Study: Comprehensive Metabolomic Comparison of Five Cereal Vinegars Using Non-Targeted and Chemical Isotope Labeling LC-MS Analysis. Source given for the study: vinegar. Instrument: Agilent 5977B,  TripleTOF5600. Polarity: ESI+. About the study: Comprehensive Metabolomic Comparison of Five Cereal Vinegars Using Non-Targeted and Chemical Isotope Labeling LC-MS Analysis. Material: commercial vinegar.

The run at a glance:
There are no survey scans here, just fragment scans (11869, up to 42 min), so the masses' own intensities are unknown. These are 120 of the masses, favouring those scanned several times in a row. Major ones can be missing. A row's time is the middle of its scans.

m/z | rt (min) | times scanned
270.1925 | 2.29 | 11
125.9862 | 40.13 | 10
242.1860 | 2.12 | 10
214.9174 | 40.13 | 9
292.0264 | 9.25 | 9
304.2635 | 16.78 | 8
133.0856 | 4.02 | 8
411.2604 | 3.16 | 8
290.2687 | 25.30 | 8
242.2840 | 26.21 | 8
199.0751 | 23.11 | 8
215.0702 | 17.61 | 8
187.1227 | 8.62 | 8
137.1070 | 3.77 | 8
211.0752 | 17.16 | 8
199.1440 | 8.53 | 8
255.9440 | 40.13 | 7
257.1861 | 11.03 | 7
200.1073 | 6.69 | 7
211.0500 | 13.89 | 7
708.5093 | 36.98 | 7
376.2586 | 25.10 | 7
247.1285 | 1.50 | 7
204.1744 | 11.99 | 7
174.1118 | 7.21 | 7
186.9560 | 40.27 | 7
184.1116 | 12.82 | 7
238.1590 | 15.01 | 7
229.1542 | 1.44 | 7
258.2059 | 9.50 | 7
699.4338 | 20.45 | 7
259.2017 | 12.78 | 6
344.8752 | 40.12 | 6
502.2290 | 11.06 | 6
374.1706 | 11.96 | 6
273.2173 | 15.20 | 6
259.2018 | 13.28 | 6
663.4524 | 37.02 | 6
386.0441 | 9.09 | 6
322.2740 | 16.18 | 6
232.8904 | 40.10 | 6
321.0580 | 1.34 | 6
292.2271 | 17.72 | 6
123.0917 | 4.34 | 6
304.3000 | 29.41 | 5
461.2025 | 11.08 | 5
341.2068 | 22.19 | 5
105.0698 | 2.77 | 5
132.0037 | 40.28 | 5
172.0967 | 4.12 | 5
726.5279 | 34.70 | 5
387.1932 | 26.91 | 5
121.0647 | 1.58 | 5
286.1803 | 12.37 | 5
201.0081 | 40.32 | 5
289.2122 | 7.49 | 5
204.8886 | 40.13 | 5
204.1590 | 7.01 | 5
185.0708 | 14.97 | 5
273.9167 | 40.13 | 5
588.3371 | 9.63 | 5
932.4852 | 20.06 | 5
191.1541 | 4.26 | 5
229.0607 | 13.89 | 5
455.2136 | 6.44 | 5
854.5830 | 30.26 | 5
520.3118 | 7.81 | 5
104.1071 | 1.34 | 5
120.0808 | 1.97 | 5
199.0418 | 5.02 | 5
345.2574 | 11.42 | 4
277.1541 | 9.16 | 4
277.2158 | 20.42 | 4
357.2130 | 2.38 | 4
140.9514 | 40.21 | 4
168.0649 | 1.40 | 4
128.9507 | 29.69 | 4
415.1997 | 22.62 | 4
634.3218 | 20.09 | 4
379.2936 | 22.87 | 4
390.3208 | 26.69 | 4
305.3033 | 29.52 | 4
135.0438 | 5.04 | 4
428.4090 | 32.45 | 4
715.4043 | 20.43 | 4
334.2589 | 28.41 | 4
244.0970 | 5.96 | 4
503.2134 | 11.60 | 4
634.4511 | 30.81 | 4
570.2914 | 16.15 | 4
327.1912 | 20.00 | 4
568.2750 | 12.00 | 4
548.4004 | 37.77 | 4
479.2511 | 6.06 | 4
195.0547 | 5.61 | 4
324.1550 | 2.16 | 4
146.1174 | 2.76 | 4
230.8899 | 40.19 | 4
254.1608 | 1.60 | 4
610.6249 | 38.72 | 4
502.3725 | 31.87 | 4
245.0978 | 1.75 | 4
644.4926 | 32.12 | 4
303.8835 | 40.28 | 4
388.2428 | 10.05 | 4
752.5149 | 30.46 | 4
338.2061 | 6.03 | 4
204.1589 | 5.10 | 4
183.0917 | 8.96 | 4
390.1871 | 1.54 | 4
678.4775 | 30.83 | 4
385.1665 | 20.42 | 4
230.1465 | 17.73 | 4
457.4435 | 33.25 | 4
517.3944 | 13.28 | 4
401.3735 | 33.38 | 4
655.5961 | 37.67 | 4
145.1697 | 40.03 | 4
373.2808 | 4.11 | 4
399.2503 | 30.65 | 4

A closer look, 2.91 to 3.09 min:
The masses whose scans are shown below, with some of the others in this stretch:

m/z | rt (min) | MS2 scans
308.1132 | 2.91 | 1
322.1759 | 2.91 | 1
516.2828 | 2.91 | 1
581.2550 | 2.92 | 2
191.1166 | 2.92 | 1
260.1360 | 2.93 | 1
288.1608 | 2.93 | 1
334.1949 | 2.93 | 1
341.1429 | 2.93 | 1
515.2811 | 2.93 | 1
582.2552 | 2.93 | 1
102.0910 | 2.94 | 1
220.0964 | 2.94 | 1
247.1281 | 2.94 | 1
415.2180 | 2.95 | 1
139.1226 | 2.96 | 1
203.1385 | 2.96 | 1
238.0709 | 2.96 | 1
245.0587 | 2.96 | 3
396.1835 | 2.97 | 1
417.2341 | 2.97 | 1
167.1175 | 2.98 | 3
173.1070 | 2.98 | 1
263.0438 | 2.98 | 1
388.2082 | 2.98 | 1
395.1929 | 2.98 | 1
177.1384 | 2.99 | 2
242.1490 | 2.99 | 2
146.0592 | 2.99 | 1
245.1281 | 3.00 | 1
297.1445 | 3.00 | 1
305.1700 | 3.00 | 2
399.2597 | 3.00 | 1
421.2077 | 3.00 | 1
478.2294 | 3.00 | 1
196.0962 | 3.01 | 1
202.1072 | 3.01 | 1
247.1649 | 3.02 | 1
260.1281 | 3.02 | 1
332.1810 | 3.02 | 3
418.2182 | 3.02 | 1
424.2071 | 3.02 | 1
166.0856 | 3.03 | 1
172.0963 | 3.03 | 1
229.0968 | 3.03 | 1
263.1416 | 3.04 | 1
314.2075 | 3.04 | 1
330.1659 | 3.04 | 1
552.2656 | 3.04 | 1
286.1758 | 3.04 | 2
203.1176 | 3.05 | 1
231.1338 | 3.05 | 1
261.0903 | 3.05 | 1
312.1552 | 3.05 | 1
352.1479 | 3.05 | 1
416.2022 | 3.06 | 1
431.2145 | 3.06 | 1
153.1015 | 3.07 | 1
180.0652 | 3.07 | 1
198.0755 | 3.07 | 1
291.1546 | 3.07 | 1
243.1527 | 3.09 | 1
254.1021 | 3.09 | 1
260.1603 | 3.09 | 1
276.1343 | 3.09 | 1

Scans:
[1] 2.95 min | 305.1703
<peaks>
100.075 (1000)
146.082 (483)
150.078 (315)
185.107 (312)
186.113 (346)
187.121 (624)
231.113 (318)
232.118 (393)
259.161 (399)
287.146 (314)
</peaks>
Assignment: Best ion formula, uncertain: C13H25N2O6+. Another ion of the same compound would help confirm this.
Peak formulas, by exact mass: 100.075 = C5H10NO+; 146.082 = C6H12NO3+ (C7H13NO3 lost); 185.107 = C12H13N2+; 186.113 = C9H16NO3+ (C4H9NO3 lost); 232.118 = C10H18NO5+ (C3H7NO lost)

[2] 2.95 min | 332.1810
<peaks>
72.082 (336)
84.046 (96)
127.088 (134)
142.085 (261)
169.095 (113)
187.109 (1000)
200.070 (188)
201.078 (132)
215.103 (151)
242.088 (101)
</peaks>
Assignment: C14H26N3O6+; most likely C14H25N3O6 as [M+H]+. No structure assigned.
Structure candidates for C14H25N3O6 [M+H]+, most likely first: 0.37 Asp-Val-Val, CC(C)C(NC(=O)C(NC(=O)C(N)CC(=O)O)C(C)C)C(=O)O; 0.09 Val-Asp-Val, CC(C)C(N)C(=O)NC(CC(=O)O)C(=O)NC(C(=O)O)C(C)C; 0.54 other
Peak formulas, by exact mass: 72.082 = C4H10N+; 84.046 = C4H6NO+; 127.088 = C6H11N2O+; 187.109 = C8H15N2O3+ (C6H11NO3 lost); 200.070 = C12H10NO2+; 215.103 = C9H15N2O4+ (C5H11NO2 lost)

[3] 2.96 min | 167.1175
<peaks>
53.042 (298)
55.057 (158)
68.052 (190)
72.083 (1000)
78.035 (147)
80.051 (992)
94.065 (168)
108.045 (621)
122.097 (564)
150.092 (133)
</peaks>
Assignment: Precursor loses NH3 to 150.092, CH3NO to 122.097, C3H9N to 108.045. Small ions: 122.097 C8H12N+, 108.045 C6H6NO+, 94.065 C6H8N+. No confident formula. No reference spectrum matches.

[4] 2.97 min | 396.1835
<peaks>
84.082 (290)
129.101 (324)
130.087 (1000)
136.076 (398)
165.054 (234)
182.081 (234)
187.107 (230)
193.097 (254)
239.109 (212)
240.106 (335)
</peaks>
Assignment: No confident formula. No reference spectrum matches.

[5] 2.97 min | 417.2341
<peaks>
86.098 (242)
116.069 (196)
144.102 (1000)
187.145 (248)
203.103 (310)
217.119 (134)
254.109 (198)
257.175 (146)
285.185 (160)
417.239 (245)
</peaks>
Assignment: Best ion formula, uncertain: C18H33N4O7+. This spectrum alone may not be enough to confirm it.
Peak formulas, by exact mass: 86.098 = C5H12N+; 144.102 = C7H14NO2+; 187.145 = C9H19N2O2+; 203.103 = C8H15N2O4+; 217.119 = C9H17N2O4+; 417.239 = C18H33N4O7+ precursor

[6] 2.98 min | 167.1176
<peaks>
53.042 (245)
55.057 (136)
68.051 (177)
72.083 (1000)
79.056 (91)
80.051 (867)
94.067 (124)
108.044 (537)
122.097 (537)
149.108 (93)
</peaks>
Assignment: Precursor loses CH3NO to 122.097, C3H9N to 108.044. Small ions: 122.097 C8H12N+. No confident formula. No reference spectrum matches.

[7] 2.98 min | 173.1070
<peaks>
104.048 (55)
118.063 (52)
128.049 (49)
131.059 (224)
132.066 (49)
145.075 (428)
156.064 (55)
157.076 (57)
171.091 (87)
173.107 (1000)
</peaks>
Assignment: Composition C11H13N2+; not identified further.
Peak formulas, by exact mass: 104.048 = C7H6N+ (C4H7N lost); 128.049 = C9H6N+ (C2H7N lost); 131.059 = C8H7N2+ (C3H6 lost); 145.075 = C9H9N2+ (C2H4 lost); 157.076 = C10H9N2+ (CH4 lost); 173.107 = C11H13N2+ precursor

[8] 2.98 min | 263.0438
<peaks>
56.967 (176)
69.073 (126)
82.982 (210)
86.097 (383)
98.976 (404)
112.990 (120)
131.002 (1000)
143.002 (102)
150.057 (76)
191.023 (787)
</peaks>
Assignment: Precursor loses C5H8O4 to 131.002, C6H12O6 to 82.982. No confident formula. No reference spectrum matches.

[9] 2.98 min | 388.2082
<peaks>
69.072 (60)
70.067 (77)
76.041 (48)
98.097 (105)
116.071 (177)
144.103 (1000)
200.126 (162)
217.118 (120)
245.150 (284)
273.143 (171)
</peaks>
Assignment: Small ions: 116.071 C5H10NO2+, 98.097 C6H12N+. No confident formula. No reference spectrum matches.

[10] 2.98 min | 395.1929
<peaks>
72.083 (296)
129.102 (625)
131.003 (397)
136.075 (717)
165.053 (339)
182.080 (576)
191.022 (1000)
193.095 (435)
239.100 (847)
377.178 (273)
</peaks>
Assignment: C18H27N4O6+; most likely C18H26N4O6 as [M+H]+. No structure assigned.
Structure candidates for C18H26N4O6 [M+H]+, most likely first: 0.14 CC(C)C(NC(=O)CN)C(=O)NCC(=O)NC(Cc1ccc(O)cc1)C(=O)O (in silico); 0.86 other
Peak formulas, by exact mass: 129.102 = C6H13N2O+; 136.075 = C8H10NO+; 239.100 = C6H15N4O6+ (C12H12 lost)

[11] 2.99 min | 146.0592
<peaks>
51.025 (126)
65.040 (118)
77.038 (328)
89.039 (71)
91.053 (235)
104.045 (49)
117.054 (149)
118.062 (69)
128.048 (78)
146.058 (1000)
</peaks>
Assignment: Precursor loses H2O to 128.048. Small ions: 89.039 C7H5+, 77.038 C6H5+. No confident formula. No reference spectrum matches.

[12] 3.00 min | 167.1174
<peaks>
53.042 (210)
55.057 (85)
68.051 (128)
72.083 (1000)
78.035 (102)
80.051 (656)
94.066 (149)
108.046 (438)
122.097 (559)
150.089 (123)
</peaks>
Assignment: Precursor loses CH3NO to 122.097. Small ions: 122.097 C8H12N+, 108.046 C6H6NO+, 94.066 C6H8N+, 78.035 C5H4N+. No confident formula. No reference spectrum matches.

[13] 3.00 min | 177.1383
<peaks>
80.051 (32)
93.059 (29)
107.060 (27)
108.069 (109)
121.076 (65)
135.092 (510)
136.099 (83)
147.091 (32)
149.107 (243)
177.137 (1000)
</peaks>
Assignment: C11H17N2+; most likely C11H16N2 as [M+H]+. No structure assigned.
Structure candidates for C11H16N2 [M+H]+, most likely first: 0.18 1,2,3,4,6,7,8,9-octahydropyrido[1,2-a]benzimidazole, C1CCc2c(nc3n2CCCC3)C1; 0.82 other
Peak formulas, by exact mass: 80.051 = C5H6N+ (C6H11N lost); 107.060 = C6H7N2+ (C5H10 lost); 121.076 = C7H9N2+ (C4H8 lost); 135.092 = C8H11N2+ (C3H6 lost); 147.091 = C9H11N2+ (C2H6 lost); 149.107 = C9H13N2+ (C2H4 lost); 177.137 = C11H17N2+ precursor

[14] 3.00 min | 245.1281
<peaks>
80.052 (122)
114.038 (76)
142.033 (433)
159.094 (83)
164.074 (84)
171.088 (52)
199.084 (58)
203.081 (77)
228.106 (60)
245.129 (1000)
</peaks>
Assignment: C14H17N2O2+; most likely C14H16N2O2 as [M+H]+. No structure assigned.

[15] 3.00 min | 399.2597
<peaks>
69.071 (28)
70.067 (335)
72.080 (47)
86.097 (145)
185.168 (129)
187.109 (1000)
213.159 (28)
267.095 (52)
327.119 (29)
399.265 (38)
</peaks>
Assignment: C19H35N4O5+; most likely C19H34N4O5 as [M+H]+. No structure assigned.
Structure candidates for C19H34N4O5 [M+H]+, most likely first: 0.06 CC(C)CC(N)C(=O)NC(C(=O)N1CCCC1C(=O)NC(C)C(=O)O)C(C)C (in silico); 0.04 CCC(C)C(N)C(=O)NC(C(=O)N1CCCC1C(=O)NC(C)C(=O)O)C(C)C (in silico); 0.04 CCC(C)C(NC(=O)C(N)C(C)C)C(=O)N1CCCC1C(=O)NC(C)C(=O)O (in silico); 0.86 other
Peak formulas, by exact mass: 72.080 = C4H10N+; 86.097 = C5H12N+; 187.109 = C8H15N2O3+

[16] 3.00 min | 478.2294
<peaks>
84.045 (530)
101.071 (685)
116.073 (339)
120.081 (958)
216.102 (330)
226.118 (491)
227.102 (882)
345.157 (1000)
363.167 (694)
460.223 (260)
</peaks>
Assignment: Small ions: 120.081 C8H10N+, 101.071 C4H9N2O+, 84.045 C4H6NO+. Often a marker: 120.081 (phenylalanine immonium), 84.045 (glutamate or glutamine fragment); isomers are possible. No confident formula. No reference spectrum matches.

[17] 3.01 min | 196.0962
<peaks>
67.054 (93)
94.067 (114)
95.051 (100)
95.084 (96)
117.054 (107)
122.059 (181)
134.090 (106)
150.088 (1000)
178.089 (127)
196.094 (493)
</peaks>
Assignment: C10H14NO3+; most likely C10H13NO3 as [M+H]+. No structure assigned.

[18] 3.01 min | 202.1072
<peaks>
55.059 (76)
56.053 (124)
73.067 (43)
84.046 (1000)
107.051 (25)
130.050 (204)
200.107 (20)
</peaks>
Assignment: C9H16NO4+; most likely C9H15NO4 as [M+H]+. No structure assigned.
Peak formulas, by exact mass: 84.046 = C4H6NO+ (C5H10O3 lost); 130.050 = C5H8NO3+ (C4H8O lost)

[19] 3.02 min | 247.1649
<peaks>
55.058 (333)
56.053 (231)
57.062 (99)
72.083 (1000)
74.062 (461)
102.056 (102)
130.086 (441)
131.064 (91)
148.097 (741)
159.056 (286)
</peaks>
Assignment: Small ions: 148.097 C6H14NO3+, 102.056 C4H8NO2+. No confident formula. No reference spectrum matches.

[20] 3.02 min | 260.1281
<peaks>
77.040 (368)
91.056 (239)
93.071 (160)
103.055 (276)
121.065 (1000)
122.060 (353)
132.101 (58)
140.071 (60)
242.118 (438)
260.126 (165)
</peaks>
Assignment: C15H18NO3+; most likely C15H17NO3 as [M+H]+. No structure assigned.
Peak formulas, by exact mass: 93.071 = C7H9+ (C8H9NO3 lost); 103.055 = C8H7+ (C7H11NO3 lost); 121.065 = C8H9O+ (C7H9NO2 lost); 122.060 = C7H8NO+ (C8H10O2 lost); 140.071 = C7H10NO2+ (C8H8O lost); 242.118 = C15H16NO2+ (H2O lost); 260.126 = C15H18NO3+ precursor

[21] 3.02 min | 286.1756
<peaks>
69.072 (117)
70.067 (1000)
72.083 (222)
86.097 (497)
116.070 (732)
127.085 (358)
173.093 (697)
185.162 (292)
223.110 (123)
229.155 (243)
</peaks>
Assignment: Composition C13H24N3O4+; not identified further. A better scan would help confirm this.

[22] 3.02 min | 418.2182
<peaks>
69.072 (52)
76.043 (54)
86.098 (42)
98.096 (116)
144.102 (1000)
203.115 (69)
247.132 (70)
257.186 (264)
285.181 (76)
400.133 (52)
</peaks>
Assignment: C18H32N3O8+; most likely C18H31N3O8 as [M+H]+. No structure assigned.
Peak formulas, by exact mass: 98.096 = C6H12N+; 144.102 = C7H14NO2+; 247.132 = C15H19O3+; 257.186 = C13H25N2O3+ (C5H7NO5 lost); 285.181 = C14H25N2O4+ (C4H7NO4 lost)

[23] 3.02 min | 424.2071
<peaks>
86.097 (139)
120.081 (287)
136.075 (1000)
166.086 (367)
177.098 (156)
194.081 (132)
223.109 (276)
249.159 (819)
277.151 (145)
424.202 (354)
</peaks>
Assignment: [M+H]+ of C20H29N3O7; a weak lead is Tyr-Leu-Glu, CC(C)CC(NC(=O)C(N)Cc1ccc(O)cc1)C(=O)NC(CCC(=O)O)C(=O)O or something close to it.
Structure candidates for C20H29N3O7 [M+H]+, most likely first: 0.19 Tyr-Leu-Glu, CC(C)CC(NC(=O)C(N)Cc1ccc(O)cc1)C(=O)NC(CCC(=O)O)C(=O)O; 0.04 Tyr-Ile-Glu, CCC(C)C(NC(=O)C(N)Cc1ccc(O)cc1)C(=O)NC(CCC(=O)O)C(=O)O; 0.77 other
Peak formulas, by exact mass: 86.097 = C5H12N+; 120.081 = C8H10N+; 136.075 = C8H10NO+; 166.086 = C9H12NO2+; 194.081 = C10H12NO3+; 223.109 = C11H15N2O3+; 249.159 = C14H21N2O2+ (C6H9NO5 lost)

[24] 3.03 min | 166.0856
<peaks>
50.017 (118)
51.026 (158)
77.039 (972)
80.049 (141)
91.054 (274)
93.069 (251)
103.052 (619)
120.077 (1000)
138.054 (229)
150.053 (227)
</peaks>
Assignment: Precursor loses C2H4 to 138.054, C2H5NO2 to 91.054. Small ions: 91.054 C7H7+, 80.049 C5H6N+, 77.039 C6H5+. Often a marker: 91.054 (benzyl or tropylium); isomers are possible. No confident formula. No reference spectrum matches.

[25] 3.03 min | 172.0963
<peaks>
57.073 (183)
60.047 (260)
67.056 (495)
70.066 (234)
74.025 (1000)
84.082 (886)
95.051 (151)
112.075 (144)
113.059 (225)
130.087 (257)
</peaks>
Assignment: Best ion formula, uncertain: C8H14NO3+. This spectrum alone may not be enough to confirm it. Much of the strong signal is not assigned to this ion.

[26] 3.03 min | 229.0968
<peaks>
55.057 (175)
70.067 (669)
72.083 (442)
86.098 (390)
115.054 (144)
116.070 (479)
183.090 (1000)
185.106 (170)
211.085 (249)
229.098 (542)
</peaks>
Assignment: Composition C13H13N2O2+; not identified further. A better scan would help confirm this.

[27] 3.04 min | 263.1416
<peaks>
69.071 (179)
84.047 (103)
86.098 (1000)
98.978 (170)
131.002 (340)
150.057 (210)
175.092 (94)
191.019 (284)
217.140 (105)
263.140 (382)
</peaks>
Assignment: [M+H]+ of C11H22N2O3S; a weak lead is H-Ile-Met-OH, CCC(C)C(N)C(=O)NC(CCSC)C(=O)O or something close to it.
Structure candidates for C11H22N2O3S [M+H]+, most likely first: 0.18 H-Ile-Met-OH, CCC(C)C(N)C(=O)NC(CCSC)C(=O)O; 0.09 Leu-met, CSCCC(NC(=O)C(N)CC(C)C)C(=O)O; 0.73 other
Peak formulas, by exact mass: 69.071 = C5H9+ (C6H14N2O3S lost); 86.098 = C5H12N+ (C6H11NO3S lost); 263.140 = C11H23N2O3S+ precursor

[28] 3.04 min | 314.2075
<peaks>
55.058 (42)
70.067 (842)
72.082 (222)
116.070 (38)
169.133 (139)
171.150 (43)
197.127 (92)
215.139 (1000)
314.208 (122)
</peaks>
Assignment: C15H28N3O4+; most likely C15H27N3O4 as [M+H]+. No structure assigned. Class: Carboxylic acids and derivatives.
Structure candidates for C15H27N3O4 [M+H]+, most likely first: 0.22 Val-Pro-Val, CC(C)C(N)C(=O)N1CCCC1C(=O)NC(C(=O)O)C(C)C; 0.08 Pro-Val-Val, CC(C)C(NC(=O)C(NC(=O)C1CCCN1)C(C)C)C(=O)O; 0.06 Val-Val-Pro, CC(C)C(N)C(=O)NC(C(=O)N1CCCC1C(=O)O)C(C)C; 0.64 other
Peak formulas, by exact mass: 72.082 = C4H10N+; 169.133 = C9H17N2O+ (C6H11NO3 lost); 171.150 = C9H19N2O+ (C6H9NO3 lost); 215.139 = C10H19N2O3+ (C5H9NO lost); 314.208 = C15H28N3O4+ precursor

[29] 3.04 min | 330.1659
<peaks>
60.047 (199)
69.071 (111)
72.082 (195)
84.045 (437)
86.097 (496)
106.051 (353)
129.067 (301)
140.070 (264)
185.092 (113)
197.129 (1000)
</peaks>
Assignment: Composition C14H24N3O6+; not identified further.
Peak formulas, by exact mass: 72.082 = C4H10N+; 84.045 = C4H6NO+; 86.097 = C5H12N+; 106.051 = C3H8NO3+; 129.067 = C5H9N2O2+; 140.070 = C7H10NO2+ (C7H14N2O4 lost); 185.092 = C8H13N2O3+ (C6H11NO3 lost); 197.129 = C10H17N2O2+ (C4H7NO4 lost)

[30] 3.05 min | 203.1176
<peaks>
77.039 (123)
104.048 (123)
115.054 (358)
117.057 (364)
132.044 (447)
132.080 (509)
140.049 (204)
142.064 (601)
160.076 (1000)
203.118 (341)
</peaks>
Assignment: [M+H]+ of C12H14N2O; a weak lead is 2'-methylspiro[1H-indole-3,3'-pyrrolidine]-2-one, CC1NCCC12C(=O)Nc1ccccc12 or something close to it.
Structure candidates for C12H14N2O [M+H]+, most likely first: 0.35 2'-methylspiro[1H-indole-3,3'-pyrrolidine]-2-one, CC1NCCC12C(=O)Nc1ccccc12; 0.65 other
Peak formulas, by exact mass: 77.039 = C6H5+ (C6H10N2O lost); 115.054 = C9H7+ (C3H8N2O lost); 132.044 = C8H6NO+ (C4H9N lost); 132.080 = C9H10N+ (C3H5NO lost); 140.049 = C10H6N+; 142.064 = C10H8N+ (C2H7NO lost); 160.076 = C10H10NO+ (C2H5N lost); 203.118 = C12H15N2O+ precursor

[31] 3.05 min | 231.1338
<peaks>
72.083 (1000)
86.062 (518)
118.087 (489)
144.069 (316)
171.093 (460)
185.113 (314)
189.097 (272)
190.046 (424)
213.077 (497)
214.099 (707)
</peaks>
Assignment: Composition C10H19N2O4+; not identified further. Possibly formed in the source. Much of the strong signal is not assigned to this ion.

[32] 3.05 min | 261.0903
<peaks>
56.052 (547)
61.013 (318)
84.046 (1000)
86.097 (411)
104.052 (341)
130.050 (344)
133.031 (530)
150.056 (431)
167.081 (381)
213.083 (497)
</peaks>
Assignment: Small ions: 130.050 C5H8NO3+, 86.097 C5H12N+, 84.046 C4H6NO+. Often a marker: 86.097 (leucine or isoleucine immonium), 84.046 (glutamate or glutamine fragment); isomers are possible. No confident formula. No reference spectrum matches.

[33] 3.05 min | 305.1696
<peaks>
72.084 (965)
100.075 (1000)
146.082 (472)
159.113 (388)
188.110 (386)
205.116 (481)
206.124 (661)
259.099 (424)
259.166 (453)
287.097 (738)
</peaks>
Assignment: Precursor loses CH2O2 to 259.166, C6H10O4 to 159.113. Small ions: 146.082 C6H12NO3+. No confident formula. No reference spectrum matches.

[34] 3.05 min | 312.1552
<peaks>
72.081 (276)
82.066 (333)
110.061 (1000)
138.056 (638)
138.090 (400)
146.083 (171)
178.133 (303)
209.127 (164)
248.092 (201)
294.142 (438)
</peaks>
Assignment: Best ion formula, uncertain: C14H22N3O5+.
Peak formulas, by exact mass: 72.081 = C4H10N+; 82.066 = C5H8N+; 110.061 = C6H8NO+; 138.056 = C7H8NO2+ (C7H14N2O3 lost); 178.133 = C10H16N3+ (C4H6O5 lost); 209.127 = C11H17N2O2+ (C3H5NO3 lost); 248.092 = C13H14NO4+

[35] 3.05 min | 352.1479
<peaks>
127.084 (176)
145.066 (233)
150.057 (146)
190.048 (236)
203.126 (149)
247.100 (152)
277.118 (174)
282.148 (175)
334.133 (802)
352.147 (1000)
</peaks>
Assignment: Composition C14H23N3NaO6+; not identified further. Another ion of the same compound would help confirm this.
Peak formulas, by exact mass: 127.084 = C4H12N2NaO+; 190.048 = C8H9NNaO3+ (C6H14N2O3 lost); 352.147 = C14H23N3NaO6+ precursor

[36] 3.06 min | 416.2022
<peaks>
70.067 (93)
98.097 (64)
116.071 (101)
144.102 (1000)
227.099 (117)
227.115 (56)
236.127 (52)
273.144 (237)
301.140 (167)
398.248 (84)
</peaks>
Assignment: Best ion formula, uncertain: C18H30N3O8+.
Peak formulas, by exact mass: 98.097 = C6H12N+; 116.071 = C5H10NO2+; 144.102 = C7H14NO2+; 236.127 = C13H18NO3+ (C5H12N2O5 lost); 273.144 = C12H21N2O5+ (C6H9NO3 lost); 301.140 = C13H21N2O6+ (C5H9NO2 lost)

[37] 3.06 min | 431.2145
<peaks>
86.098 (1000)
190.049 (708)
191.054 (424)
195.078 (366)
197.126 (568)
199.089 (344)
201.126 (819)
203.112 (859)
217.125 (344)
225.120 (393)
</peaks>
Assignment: Small ions: 86.098 C5H12N+. Often a marker: 86.098 (leucine or isoleucine immonium); isomers are possible. No confident formula. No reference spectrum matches.

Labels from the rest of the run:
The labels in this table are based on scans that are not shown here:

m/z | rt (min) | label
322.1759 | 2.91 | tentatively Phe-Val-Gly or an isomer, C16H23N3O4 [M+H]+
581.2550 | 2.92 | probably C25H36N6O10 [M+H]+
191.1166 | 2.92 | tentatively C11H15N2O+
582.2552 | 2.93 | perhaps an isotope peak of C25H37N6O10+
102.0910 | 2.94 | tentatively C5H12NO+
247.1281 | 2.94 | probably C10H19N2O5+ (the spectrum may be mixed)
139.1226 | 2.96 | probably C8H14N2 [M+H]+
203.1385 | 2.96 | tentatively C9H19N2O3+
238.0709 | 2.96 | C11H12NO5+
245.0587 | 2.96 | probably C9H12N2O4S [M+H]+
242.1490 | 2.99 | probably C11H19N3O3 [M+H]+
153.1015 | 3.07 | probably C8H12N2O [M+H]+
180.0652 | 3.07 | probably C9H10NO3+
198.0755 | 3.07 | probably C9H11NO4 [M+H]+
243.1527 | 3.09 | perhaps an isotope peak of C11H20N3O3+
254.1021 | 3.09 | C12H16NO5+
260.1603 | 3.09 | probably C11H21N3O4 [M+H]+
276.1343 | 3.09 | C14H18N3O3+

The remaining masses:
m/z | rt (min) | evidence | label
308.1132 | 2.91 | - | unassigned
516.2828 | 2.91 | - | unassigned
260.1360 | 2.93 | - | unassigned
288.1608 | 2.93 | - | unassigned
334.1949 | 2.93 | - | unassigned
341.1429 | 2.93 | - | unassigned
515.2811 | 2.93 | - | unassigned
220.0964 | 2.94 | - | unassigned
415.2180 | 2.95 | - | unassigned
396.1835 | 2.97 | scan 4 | unassigned
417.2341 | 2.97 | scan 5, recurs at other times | tentatively C18H33N4O7+ (perhaps background, or a peak's tail)
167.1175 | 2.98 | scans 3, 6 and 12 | unassigned
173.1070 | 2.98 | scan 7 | C11H13N2+
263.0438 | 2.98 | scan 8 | unassigned
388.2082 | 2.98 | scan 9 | unassigned
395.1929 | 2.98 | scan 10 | probably C18H26N4O6 [M+H]+
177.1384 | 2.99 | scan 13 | probably C11H16N2 [M+H]+
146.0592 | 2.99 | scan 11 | unassigned
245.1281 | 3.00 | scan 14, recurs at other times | probably C14H16N2O2 [M+H]+ (perhaps background, or a peak's tail)
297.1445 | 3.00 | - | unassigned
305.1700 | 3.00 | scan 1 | tentatively C13H25N2O6+
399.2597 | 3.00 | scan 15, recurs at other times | probably C19H34N4O5 [M+H]+ (perhaps background, or a peak's tail)
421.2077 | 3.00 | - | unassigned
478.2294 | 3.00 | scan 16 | unassigned
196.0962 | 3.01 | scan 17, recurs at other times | probably C10H13NO3 [M+H]+ (perhaps background, or a peak's tail)
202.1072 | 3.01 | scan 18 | probably C9H15NO4 [M+H]+
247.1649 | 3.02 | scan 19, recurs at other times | unassigned (perhaps background, or a peak's tail)
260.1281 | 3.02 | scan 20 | probably C15H17NO3 [M+H]+
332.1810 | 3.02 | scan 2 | probably C14H25N3O6 [M+H]+
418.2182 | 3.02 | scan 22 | probably C18H31N3O8 [M+H]+
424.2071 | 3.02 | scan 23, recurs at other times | tentatively Tyr-Leu-Glu or an isomer, C20H29N3O7 [M+H]+ (perhaps background, or a peak's tail)
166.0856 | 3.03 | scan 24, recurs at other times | unassigned (perhaps background, or a peak's tail)
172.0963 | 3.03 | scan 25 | tentatively C8H14NO3+ (the spectrum may be mixed)
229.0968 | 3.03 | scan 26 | probably C13H13N2O2+
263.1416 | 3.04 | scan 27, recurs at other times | tentatively H-Ile-Met-OH or an isomer, C11H22N2O3S [M+H]+ (perhaps background, or a peak's tail)
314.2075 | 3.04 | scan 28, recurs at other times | probably C15H27N3O4 [M+H]+ (perhaps background, or a peak's tail)
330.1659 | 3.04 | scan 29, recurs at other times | C14H24N3O6+ (perhaps background, or a peak's tail)
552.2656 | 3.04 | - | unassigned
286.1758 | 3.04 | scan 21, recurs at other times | probably C13H24N3O4+ (perhaps background, or a peak's tail)
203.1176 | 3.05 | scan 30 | tentatively 2'-methylspiro[1H-indole-3,3'-pyrrolidine]-2-one or an isomer, C12H14N2O [M+H]+
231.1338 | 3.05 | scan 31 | probably C10H19N2O4+ (the spectrum may be mixed)
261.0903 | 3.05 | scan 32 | unassigned
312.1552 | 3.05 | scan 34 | tentatively C14H22N3O5+
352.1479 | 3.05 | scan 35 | probably C14H23N3NaO6+
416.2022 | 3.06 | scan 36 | tentatively C18H30N3O8+
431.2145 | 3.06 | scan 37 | unassigned
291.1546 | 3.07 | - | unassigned